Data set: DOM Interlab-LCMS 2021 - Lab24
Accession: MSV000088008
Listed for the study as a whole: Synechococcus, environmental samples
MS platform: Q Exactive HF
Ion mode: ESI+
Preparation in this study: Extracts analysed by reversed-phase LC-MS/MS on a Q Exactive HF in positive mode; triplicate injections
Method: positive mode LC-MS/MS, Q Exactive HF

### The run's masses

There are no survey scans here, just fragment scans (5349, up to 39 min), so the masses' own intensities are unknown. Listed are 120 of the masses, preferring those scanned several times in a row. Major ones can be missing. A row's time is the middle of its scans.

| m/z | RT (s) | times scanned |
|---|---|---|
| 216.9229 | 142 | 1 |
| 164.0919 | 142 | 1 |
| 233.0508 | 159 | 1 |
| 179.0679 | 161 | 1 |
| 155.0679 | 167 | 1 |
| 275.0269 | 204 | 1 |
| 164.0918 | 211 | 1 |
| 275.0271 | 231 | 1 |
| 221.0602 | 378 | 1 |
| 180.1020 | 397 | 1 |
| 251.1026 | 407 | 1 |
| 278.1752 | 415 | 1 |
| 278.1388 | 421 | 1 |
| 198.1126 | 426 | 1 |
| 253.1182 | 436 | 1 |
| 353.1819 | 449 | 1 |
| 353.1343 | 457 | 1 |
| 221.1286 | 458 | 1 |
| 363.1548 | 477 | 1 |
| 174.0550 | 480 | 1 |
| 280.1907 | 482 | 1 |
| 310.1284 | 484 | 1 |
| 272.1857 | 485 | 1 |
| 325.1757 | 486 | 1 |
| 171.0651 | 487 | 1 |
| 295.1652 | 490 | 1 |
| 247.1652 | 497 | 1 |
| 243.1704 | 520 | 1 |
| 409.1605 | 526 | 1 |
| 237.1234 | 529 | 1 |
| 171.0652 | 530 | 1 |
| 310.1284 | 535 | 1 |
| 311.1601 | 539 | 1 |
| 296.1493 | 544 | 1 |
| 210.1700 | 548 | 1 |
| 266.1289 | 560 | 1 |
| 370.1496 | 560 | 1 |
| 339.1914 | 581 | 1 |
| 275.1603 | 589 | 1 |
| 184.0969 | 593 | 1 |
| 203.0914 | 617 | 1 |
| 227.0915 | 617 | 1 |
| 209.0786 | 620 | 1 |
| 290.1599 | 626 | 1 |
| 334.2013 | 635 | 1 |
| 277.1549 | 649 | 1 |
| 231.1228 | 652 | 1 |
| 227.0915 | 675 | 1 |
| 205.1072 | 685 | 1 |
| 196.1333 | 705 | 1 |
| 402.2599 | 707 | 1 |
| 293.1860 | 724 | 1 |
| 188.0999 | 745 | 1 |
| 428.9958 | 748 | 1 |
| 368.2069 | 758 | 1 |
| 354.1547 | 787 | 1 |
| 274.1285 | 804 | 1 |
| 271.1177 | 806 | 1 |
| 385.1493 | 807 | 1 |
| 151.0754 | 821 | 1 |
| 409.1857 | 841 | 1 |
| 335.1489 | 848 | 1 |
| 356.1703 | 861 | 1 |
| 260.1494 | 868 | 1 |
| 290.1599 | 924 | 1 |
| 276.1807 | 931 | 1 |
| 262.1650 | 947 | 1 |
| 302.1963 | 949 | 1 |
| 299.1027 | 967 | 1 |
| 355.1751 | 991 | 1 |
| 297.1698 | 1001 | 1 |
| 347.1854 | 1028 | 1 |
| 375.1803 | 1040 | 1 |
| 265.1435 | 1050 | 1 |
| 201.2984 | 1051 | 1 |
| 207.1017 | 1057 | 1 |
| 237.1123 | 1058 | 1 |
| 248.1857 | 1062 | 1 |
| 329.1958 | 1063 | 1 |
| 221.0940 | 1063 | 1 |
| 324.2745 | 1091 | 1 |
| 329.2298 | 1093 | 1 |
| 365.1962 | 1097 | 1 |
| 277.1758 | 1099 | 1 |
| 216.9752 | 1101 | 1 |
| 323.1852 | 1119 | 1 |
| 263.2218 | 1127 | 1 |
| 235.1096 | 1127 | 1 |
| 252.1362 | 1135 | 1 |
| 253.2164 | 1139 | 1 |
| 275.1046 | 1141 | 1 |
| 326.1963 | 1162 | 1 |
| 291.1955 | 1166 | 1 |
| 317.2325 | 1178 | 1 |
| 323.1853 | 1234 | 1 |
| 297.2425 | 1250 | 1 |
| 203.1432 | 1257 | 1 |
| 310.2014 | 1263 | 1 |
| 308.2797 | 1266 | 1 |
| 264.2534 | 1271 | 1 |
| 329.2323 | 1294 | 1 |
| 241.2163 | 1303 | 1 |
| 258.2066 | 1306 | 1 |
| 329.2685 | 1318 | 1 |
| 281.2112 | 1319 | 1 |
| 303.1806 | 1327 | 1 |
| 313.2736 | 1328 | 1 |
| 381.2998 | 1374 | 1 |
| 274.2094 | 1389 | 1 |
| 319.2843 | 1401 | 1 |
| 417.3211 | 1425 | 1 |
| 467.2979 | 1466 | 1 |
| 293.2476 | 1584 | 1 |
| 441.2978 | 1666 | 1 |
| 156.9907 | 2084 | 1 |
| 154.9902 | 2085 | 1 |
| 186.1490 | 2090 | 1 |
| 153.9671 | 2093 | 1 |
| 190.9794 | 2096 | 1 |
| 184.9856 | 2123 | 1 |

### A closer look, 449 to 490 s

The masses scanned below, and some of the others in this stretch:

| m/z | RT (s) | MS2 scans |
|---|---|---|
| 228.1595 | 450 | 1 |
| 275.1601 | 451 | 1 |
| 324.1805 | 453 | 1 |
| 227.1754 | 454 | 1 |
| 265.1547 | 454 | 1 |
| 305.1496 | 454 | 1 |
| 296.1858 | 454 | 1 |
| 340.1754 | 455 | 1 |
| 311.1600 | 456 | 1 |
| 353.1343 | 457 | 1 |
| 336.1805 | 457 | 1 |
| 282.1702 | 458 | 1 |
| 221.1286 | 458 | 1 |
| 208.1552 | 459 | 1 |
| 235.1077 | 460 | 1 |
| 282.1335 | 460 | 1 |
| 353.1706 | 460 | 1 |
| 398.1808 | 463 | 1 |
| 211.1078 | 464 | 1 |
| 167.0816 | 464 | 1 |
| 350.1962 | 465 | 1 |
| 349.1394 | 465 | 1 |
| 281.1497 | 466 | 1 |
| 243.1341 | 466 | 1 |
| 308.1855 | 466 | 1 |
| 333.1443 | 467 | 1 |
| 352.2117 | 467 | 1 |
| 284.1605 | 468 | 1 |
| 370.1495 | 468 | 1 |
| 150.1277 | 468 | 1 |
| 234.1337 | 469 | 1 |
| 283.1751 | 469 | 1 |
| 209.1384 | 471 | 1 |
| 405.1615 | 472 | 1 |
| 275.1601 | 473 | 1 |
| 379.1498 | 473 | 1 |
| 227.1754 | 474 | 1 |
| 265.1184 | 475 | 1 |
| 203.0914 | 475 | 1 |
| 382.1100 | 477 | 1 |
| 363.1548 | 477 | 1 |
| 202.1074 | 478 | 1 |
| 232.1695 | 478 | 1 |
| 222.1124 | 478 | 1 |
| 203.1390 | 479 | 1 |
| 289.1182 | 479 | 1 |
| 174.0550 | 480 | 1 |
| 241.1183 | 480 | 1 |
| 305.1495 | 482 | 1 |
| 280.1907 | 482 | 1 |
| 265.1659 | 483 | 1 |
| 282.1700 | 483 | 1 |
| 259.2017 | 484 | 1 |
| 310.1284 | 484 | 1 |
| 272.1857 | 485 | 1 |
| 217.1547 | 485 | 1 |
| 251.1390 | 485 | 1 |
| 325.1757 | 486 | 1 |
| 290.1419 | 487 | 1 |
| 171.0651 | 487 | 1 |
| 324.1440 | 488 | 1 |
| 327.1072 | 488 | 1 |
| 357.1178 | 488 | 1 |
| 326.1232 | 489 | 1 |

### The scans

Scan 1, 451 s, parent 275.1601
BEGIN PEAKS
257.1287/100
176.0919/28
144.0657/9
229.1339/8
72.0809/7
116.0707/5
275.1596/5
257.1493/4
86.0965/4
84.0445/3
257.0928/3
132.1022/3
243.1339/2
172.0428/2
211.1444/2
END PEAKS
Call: Best ion formula, uncertain: C12H23N2O5+. Another ion of the same compound would help confirm this.

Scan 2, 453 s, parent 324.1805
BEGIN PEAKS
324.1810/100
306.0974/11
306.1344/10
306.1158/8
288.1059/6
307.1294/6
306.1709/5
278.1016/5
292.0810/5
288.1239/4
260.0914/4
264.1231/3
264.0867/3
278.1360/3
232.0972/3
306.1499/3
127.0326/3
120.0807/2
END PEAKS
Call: Precursor loses H2O to 306.1709. Low-mass fragments fit 120.0807 C8H10N+. Commonly read as 120.0807 (phenylalanine immonium), though other structures fit.

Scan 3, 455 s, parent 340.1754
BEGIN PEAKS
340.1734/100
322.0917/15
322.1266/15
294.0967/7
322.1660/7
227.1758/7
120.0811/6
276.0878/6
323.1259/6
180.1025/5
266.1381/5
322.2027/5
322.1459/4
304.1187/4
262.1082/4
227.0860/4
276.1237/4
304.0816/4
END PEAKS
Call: Precursor loses H2O to 322.1660. Low-mass fragments fit 120.0811 C8H10N+. Commonly read as 120.0811 (phenylalanine immonium), though other structures fit.

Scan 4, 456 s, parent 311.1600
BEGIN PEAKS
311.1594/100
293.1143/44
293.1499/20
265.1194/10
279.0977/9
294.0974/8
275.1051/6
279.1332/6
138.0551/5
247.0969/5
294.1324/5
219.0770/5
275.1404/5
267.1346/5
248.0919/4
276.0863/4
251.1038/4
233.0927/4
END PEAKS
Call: Composition C15H23N2O5+; not identified further. Another ion of the same compound would help confirm this.

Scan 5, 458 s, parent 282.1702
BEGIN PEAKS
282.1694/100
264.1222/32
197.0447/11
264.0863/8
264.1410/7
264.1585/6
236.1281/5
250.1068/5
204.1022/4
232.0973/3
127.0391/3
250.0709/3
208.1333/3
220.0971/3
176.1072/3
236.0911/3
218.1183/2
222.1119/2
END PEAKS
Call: Best ion formula, uncertain: C15H24NO4+.

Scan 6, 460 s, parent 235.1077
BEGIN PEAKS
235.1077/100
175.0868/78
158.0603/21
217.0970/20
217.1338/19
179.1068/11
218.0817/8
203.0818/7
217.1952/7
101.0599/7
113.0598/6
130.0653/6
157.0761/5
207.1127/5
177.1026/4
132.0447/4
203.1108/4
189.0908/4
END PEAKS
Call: Ion C12H15N2O3+, likely [M+H]+ of C12H14N2O3; structure open. A better scan would help confirm this. (p = 0.86).
Structure candidates for C12H14N2O3 [M+H]+, most likely first: COC(=O)C(N)CC1C(=O)Nc2ccccc21 (in silico) (14%) | COC(=O)CC1c2ccccc2NC(=O)C1N (5%) | COC(=O)C1CC2c3ccccc3NOC2N1 (5%) | COC(=O)C1CC2(O)c3ccccc3NC2N1 (4%) | something else (72%)
Peak formulas, by exact mass: 101.0599 C5H9O2+ (C7H6N2O lost) | 113.0598 C6H9O2+ (C6H6N2O lost) | 130.0653 C9H8N+ (C3H7NO3 lost) | 132.0447 C8H6NO+ (C4H9NO2 lost) | 157.0761 C10H9N2+ (C2H6O3 lost) | 158.0603 C10H8NO+ (C2H7NO2 lost) | 175.0868 C10H11N2O+ (C2H4O2 lost) | 177.1026 C10H13N2O+ (C2H2O2 lost) | 179.1068 C11H15O2+ (CN2O lost) | 203.0818 C11H11N2O2+ (CH4O lost) | 207.1127 C11H15N2O2+ (CO lost) | 217.0970 C12H13N2O2+ (H2O lost) | 218.0817 C12H12NO3+ (NH3 lost) | 235.1077 C12H15N2O3+ (precursor)

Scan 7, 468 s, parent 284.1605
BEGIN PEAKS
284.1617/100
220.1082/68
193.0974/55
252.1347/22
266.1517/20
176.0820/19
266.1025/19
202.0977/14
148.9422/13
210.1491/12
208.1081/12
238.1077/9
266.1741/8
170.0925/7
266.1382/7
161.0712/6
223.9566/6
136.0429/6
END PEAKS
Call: Best ion formula, uncertain: C13H22N3O4+. Another ion of the same compound would help confirm this. (p = 0.85).
Peak formulas, by exact mass: 170.0925 C7H12N3O2+ (C6H10O2 lost) | 193.0974 C10H13N2O2+ (C3H9NO2 lost) | 202.0977 C11H12N3O+ | 208.1081 C10H14N3O2+ (C3H8O2 lost) | 210.1491 C12H20NO2+ (CH2N2O2 lost) | 220.1082 C11H14N3O2+ | 238.1077 C12H16NO4+ (CH6N2 lost) | 252.1347 C12H18N3O3+ (CH4O lost) | 284.1617 C13H22N3O4+ (precursor)

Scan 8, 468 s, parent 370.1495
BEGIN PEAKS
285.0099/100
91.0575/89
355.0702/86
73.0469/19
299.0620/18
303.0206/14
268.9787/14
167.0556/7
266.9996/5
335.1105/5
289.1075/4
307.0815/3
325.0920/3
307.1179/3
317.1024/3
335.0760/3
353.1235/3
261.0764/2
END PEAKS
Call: Reads as siloxane background ion. (p = 0.95)

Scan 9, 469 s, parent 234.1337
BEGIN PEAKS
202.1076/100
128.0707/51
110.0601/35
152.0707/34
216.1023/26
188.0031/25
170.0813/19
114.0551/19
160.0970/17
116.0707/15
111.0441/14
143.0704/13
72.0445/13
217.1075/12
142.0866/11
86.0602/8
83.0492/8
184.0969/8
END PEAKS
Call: [M+H]+ of C10H19NO5; a weak lead is N-(4-hydroxy-5,6-dimethoxy-2-methyloxan-3-yl)acetamide, COC1OC(C)C(NC(C)=O)C(O)C1OC or something close to it. (p = 0.50).
Peak formulas, by exact mass: 72.0445 C3H6NO+ (C7H14O4 lost) | 83.0492 C5H7O+ (C5H13NO4 lost) | 86.0602 C4H8NO+ (C6H12O4 lost) | 110.0601 C6H8NO+ | 111.0441 C6H7O2+ | 114.0551 C5H8NO2+ (C5H12O3 lost) | 116.0707 C5H10NO2+ (C5H10O3 lost) | 128.0707 C6H10NO2+ (C4H10O3 lost) | 142.0866 C7H12NO2+ (C3H8O3 lost) | 143.0704 C7H11O3+ (C3H9NO2 lost) | 152.0707 C8H10NO2+ | 160.0970 C7H14NO3+ (C3H6O2 lost) | 170.0813 C8H12NO3+ | 184.0969 C9H14NO3+ | 202.1076 C9H16NO4+ (CH4O lost)

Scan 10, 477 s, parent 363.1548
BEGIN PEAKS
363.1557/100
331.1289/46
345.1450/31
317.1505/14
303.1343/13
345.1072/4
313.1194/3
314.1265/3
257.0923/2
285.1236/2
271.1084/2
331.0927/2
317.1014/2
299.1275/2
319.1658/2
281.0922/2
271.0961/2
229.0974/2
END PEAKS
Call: Composition C18H23N2O6+; not identified further. (p = 0.98).
Peak formulas, by exact mass: 257.0923 C14H13N2O3+ (C4H10O3 lost) | 271.1084 C15H15N2O3+ (C3H8O3 lost) | 285.1236 C16H17N2O3+ (C2H6O3 lost) | 303.1343 C16H19N2O4+ (C2H4O2 lost) | 313.1194 C17H17N2O4+ | 317.1014 C17H17O6+ (CH6N2 lost) | 317.1505 C17H21N2O4+ (CH2O2 lost) | 331.1289 C17H19N2O5+ (CH4O lost) | 345.1450 C18H21N2O5+ (H2O lost) | 363.1557 C18H23N2O6+ (precursor)

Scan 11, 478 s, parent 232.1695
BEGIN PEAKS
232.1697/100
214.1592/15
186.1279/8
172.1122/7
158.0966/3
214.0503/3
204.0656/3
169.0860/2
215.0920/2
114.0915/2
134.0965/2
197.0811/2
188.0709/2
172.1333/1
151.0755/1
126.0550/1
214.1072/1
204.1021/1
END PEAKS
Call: Ion C15H22NO+, likely [M+H]+ of C15H21NO; structure open. (p = 0.82).
Peak formulas, by exact mass: 114.0915 C6H12NO+ (C9H10 lost) | 134.0965 C9H12N+ (C6H10O lost) | 158.0966 C11H12N+ (C4H10O lost) | 172.1122 C12H14N+ (C3H8O lost) | 186.1279 C13H16N+ (C2H6O lost) | 214.1592 C15H20N+ (H2O lost) | 232.1697 C15H22NO+ (precursor)

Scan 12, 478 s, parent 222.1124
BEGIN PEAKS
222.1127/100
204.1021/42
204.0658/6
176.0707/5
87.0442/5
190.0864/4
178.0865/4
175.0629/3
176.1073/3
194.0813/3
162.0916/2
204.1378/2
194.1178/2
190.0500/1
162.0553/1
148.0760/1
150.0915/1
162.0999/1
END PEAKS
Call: Ion C12H16NO3+, likely [M+H]+ of C12H15NO3; structure open. (p = 0.91).
Peak formulas, by exact mass: 87.0442 C4H7O2+ (C8H9NO lost) | 162.0916 C10H12NO+ (C2H4O2 lost) | 176.0707 C10H10NO2+ (C2H6O lost) | 176.1073 C11H14NO+ (CH2O2 lost) | 178.0865 C10H12NO2+ (C2H4O lost) | 190.0864 C11H12NO2+ (CH4O lost) | 194.0813 C10H12NO3+ (C2H4 lost) | 204.1021 C12H14NO2+ (H2O lost) | 222.1127 C12H16NO3+ (precursor)

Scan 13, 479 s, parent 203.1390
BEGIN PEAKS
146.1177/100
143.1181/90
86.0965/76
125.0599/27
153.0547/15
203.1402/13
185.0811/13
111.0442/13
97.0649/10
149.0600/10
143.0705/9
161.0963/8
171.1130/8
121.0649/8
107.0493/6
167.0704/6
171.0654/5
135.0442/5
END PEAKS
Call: Ion C9H19N2O3+, likely [M+H]+ of C9H18N2O3; structure open. (p = 1.00). Likely class: Carboxylic acids and derivatives.
Structure candidates for C9H18N2O3 [M+H]+, most likely first: methyl (2S)-2-[(2-aminoacetyl)amino]-4-methylpentanoate, COC(=O)C(CC(C)C)NC(=O)CN (27%) | something else (73%)
Peak formulas, by exact mass: 86.0965 C5H12N+ (C4H7NO3 lost) | 97.0649 C6H9O+ (C3H10N2O2 lost) | 107.0493 C7H7O+ | 111.0442 C6H7O2+ | 121.0649 C8H9O+ | 125.0599 C7H9O2+ | 143.0705 C7H11O3+ (C2H8N2 lost) | 143.1181 C7H15N2O+ (C2H4O2 lost) | 146.1177 C7H16NO2+ (C2H3NO lost) | 171.1130 C8H15N2O2+ (CH4O lost) | 203.1402 C9H19N2O3+ (precursor)

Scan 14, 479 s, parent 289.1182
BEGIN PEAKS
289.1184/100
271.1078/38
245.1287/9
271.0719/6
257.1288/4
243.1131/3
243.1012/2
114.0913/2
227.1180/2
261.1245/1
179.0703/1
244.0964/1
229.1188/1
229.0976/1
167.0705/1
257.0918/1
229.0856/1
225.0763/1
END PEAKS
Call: Composition C15H17N2O4+; not identified further. (p = 0.99).
Peak formulas, by exact mass: 114.0913 C6H12NO+ (C9H5NO3 lost) | 227.1180 C14H15N2O+ (CH2O3 lost) | 243.1131 C14H15N2O2+ (CH2O2 lost) | 245.1287 C14H17N2O2+ (CO2 lost) | 271.1078 C15H15N2O3+ (H2O lost) | 289.1184 C15H17N2O4+ (precursor)

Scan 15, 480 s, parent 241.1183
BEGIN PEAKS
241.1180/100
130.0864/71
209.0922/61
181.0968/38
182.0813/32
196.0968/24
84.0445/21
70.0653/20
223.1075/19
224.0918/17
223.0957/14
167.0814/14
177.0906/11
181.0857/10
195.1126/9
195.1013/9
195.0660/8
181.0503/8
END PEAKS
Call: Ion C11H17N2O4+, likely [M+H]+ of C11H16N2O4; structure open. (p = 0.79). Likely class: Carboxylic acids and derivatives.
Peak formulas, by exact mass: 70.0653 C4H8N+ (C7H9NO4 lost) | 84.0445 C4H6NO+ (C7H11NO3 lost) | 130.0864 C6H12NO2+ (C5H5NO2 lost) | 167.0814 C8H11N2O2+ (C3H6O2 lost) | 181.0503 C9H9O4+ (C2H8N2 lost) | 181.0857 C10H13O3+ (CH4N2O lost) | 181.0968 C9H13N2O2+ (C2H4O2 lost) | 182.0813 C9H12NO3+ (C2H5NO lost) | 195.0660 C10H11O4+ (CH6N2 lost) | 195.1126 C10H15N2O2+ (CH2O2 lost) | 196.0968 C10H14NO3+ (CH3NO lost) | 209.0922 C10H13N2O3+ (CH4O lost) | 223.1075 C11H15N2O3+ (H2O lost) | 224.0918 C11H14NO4+ (NH3 lost) | 241.1180 C11H17N2O4+ (precursor)

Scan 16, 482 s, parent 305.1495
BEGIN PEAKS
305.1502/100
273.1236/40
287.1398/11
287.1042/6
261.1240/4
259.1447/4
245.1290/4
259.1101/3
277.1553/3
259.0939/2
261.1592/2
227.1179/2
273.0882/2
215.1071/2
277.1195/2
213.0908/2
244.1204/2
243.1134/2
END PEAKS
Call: Composition C16H21N2O4+; not identified further. (p = 0.99).
Peak formulas, by exact mass: 213.0908 C14H13O2+ (C2H8N2O2 lost) | 215.1071 C14H15O2+ (C2H6N2O2 lost) | 227.1179 C14H15N2O+ (C2H6O3 lost) | 245.1290 C14H17N2O2+ (C2H4O2 lost) | 259.1447 C15H19N2O2+ (CH2O2 lost) | 261.1240 C14H17N2O3+ (C2H4O lost) | 261.1592 C15H21N2O2+ (CO2 lost) | 273.1236 C15H17N2O3+ (CH4O lost) | 277.1195 C14H17N2O4+ (C2H4 lost) | 277.1553 C15H21N2O3+ (CO lost) | 287.1398 C16H19N2O3+ (H2O lost) | 305.1502 C16H21N2O4+ (precursor)

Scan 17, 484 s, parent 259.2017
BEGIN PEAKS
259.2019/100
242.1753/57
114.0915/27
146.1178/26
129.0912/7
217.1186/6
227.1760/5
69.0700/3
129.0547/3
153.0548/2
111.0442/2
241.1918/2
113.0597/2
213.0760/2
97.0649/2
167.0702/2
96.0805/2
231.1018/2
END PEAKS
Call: Ion C13H27N2O3+, likely [M+H]+ of C13H26N2O3; structure open. (p = 0.96). Likely class: Fatty Acyls.
Structure candidates for C13H26N2O3 [M+H]+, most likely first: methyl 6-(6-aminohexanoylamino)hexanoate, COC(=O)CCCCCNC(=O)CCCCCN (in silico) (21%) | something else (79%)
Peak formulas, by exact mass: 69.0700 C5H9+ (C8H18N2O3 lost) | 114.0915 C6H12NO+ (C7H15NO2 lost) | 129.0547 C6H9O3+ (C7H18N2 lost) | 129.0912 C7H13O2+ (C6H14N2O lost) | 146.1178 C7H16NO2+ (C6H11NO lost) | 227.1760 C12H23N2O2+ (CH4O lost) | 242.1753 C13H24NO3+ (NH3 lost) | 259.2019 C13H27N2O3+ (precursor)

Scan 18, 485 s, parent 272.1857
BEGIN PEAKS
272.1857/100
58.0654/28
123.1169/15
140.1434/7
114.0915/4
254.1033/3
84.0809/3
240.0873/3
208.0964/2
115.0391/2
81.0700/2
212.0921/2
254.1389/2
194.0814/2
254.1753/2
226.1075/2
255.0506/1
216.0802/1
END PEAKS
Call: Ion C14H26NO4+, likely [M+H]+ of C14H25NO4; structure open. (p = 0.90). Likely class: Fatty Acyls.
Structure candidates for C14H25NO4 [M+H]+, most likely first: COC(=O)CCC(=O)OC1CC(C)(C)NC(C)(C)C1 (25%) | CC1(C)CC(OC(=O)CCCC(=O)O)CC(C)(C)N1 (23%) | CC(CC(=O)OC1CC(C)(C)NC(C)(C)C1)C(=O)O (4%) | something else (48%)
Peak formulas, by exact mass: 58.0654 C3H8N+ | 81.0700 C6H9+ (C8H17NO4 lost) | 84.0809 C5H10N+ (C9H16O4 lost) | 114.0915 C6H12NO+ (C8H14O3 lost) | 115.0391 C5H7O3+ (C9H19NO lost) | 123.1169 C9H15+ (C5H11NO4 lost) | 140.1434 C9H18N+ (C5H8O4 lost) | 254.1753 C14H24NO3+ (H2O lost) | 272.1857 C14H26NO4+ (precursor)

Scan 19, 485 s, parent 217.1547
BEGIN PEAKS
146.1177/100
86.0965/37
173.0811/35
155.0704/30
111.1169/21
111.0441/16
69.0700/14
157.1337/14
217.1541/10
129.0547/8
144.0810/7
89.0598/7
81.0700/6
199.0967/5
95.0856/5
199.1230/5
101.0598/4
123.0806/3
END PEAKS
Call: Ion C10H21N2O3+, likely [M+H]+ of C10H20N2O3; structure open. (p = 1.00). Likely class: Carboxylic acids and derivatives.
Peak formulas, by exact mass: 69.0700 C5H9+ (C5H12N2O3 lost) | 81.0700 C6H9+ (C4H12N2O3 lost) | 86.0965 C5H12N+ (C5H9NO3 lost) | 89.0598 C4H9O2+ (C6H12N2O lost) | 95.0856 C7H11+ (C3H10N2O3 lost) | 111.0441 C6H7O2+ | 111.1169 C8H15+ (C2H6N2O3 lost) | 129.0547 C6H9O3+ (C4H12N2 lost) | 146.1177 C7H16NO2+ (C3H5NO lost) | 157.1337 C8H17N2O+ (C2H4O2 lost) | 217.1541 C10H21N2O3+ (precursor)

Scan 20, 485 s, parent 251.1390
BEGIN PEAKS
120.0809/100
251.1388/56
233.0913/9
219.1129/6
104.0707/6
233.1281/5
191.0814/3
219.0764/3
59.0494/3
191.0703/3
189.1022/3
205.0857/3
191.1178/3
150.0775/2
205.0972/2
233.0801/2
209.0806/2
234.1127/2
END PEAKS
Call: Ion C13H19N2O3+, likely [M+H]+ of C13H18N2O3; structure open. (p = 0.95). Likely class: Carboxylic acids and derivatives.
Structure candidates for C13H18N2O3 [M+H]+, most likely first: COC(=O)C(C)NC(=O)C(N)Cc1ccccc1 (13%) | something else (87%)
Peak formulas, by exact mass: 104.0707 C4H10NO2+ (C9H9NO lost) | 120.0809 C8H10N+ (C5H9NO3 lost) | 219.1129 C12H15N2O2+ (CH4O lost) | 233.1281 C13H17N2O2+ (H2O lost) | 251.1388 C13H19N2O3+ (precursor)

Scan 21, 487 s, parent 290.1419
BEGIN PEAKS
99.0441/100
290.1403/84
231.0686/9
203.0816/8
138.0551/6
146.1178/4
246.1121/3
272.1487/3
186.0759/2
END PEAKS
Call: Tentative formulas, best first: C13H24NO4S+ 0.84. Top candidate: [M+H]+ of C13H23NO4S. Assuming C13H24NO4S+: peaks explained: 231.0686 C10H15O4S+, 138.0551 C7H8NO2+, 99.0441 C5H7O2+.

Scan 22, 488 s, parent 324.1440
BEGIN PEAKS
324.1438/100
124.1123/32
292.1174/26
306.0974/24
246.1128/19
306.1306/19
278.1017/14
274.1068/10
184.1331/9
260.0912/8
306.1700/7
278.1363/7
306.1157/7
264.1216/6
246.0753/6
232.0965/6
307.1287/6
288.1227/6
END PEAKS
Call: Ion C16H22NO6+, likely [M+H]+ of C16H21NO6; structure open. (p = 0.79).
Peak formulas, by exact mass: 124.1123 C8H14N+ | 184.1331 C10H18NO2+ (C6H4O4 lost) | 232.0965 C13H14NO3+ (C3H8O3 lost) | 246.1128 C14H16NO3+ (C2H6O3 lost) | 260.0912 C14H14NO4+ | 274.1068 C15H16NO4+ | 278.1017 C14H16NO5+ (C2H6O lost) | 288.1227 C16H18NO4+ (2 H2O lost) | 292.1174 C15H18NO5+ (CH4O lost) | 324.1438 C16H22NO6+ (precursor)

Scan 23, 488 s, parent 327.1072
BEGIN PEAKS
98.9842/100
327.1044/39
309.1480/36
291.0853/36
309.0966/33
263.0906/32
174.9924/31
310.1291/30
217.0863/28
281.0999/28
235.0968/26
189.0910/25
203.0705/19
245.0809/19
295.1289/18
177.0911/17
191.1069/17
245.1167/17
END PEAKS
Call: Ion C15H19O8+, likely [M+H]+ of C15H18O8; structure open.

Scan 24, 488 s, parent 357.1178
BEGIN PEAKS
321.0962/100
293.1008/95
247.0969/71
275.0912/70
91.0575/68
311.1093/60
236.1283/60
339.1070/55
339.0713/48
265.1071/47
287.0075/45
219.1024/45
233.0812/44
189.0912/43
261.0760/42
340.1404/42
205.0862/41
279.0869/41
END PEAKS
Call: Precursor loses H2O to 339.1070, 2 H2O to 321.0962.

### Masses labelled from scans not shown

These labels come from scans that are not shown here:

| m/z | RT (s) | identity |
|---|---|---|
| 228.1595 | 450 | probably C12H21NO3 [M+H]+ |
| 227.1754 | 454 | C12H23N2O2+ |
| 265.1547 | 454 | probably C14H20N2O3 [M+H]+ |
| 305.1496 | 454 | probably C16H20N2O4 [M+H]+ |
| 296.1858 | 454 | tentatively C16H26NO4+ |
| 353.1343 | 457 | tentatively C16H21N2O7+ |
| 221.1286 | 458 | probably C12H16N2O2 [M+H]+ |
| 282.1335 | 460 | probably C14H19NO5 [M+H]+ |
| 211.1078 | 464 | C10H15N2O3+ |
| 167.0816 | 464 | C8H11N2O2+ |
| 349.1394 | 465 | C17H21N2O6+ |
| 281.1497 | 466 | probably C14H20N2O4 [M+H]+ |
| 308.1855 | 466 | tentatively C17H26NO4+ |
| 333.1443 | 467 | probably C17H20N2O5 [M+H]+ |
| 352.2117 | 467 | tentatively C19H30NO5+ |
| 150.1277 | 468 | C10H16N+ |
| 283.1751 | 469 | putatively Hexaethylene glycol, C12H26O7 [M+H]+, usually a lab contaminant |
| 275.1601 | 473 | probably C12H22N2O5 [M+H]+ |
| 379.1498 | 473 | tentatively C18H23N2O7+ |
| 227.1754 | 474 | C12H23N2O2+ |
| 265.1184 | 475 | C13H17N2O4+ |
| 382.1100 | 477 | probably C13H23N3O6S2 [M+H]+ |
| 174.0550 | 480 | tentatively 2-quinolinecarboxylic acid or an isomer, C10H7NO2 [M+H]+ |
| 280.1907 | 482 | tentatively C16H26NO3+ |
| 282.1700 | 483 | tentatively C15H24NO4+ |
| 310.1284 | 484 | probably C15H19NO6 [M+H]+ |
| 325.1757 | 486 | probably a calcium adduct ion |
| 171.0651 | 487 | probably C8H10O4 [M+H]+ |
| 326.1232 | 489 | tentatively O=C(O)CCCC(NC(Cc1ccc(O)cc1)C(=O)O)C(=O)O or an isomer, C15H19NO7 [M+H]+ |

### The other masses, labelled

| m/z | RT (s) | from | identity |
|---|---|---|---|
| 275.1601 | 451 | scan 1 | tentatively C12H23N2O5+ |
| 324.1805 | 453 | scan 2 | unassigned |
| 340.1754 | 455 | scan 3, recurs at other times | unassigned (perhaps background, or a peak's tail) |
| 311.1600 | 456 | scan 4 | probably C15H23N2O5+ |
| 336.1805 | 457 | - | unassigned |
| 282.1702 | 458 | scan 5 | tentatively C15H24NO4+ |
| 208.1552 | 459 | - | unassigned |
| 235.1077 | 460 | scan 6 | probably C12H14N2O3 [M+H]+ |
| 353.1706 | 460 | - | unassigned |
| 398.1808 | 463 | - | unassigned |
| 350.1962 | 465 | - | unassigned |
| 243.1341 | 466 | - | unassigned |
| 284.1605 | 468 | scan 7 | tentatively C13H22N3O4+ |
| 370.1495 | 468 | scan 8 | probably a siloxane background ion |
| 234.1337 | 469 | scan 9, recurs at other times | tentatively N-(4-hydroxy-5,6-dimethoxy-2-methyloxan-3-yl)acetamide or an isomer, C10H19NO5 [M+H]+ (perhaps background, or a peak's tail) |
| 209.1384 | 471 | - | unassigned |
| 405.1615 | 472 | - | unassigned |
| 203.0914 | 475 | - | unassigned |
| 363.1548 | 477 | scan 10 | C18H23N2O6+ |
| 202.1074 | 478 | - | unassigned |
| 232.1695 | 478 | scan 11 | probably C15H21NO [M+H]+ |
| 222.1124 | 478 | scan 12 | probably C12H15NO3 [M+H]+ |
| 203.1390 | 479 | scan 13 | probably C9H18N2O3 [M+H]+ |
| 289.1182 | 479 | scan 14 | C15H17N2O4+ |
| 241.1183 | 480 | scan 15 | probably C11H16N2O4 [M+H]+ |
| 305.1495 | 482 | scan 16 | C16H21N2O4+ |
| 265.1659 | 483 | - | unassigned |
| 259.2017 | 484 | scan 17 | probably C13H26N2O3 [M+H]+ |
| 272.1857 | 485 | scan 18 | probably C14H25NO4 [M+H]+ |
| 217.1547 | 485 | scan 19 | probably C10H20N2O3 [M+H]+ |
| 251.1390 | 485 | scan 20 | probably C13H18N2O3 [M+H]+ |
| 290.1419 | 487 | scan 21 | unassigned |
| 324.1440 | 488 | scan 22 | probably C16H21NO6 [M+H]+ |
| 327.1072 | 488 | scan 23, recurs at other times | probably C15H18O8 [M+H]+ (perhaps background, or a peak's tail) |
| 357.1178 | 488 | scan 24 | unassigned |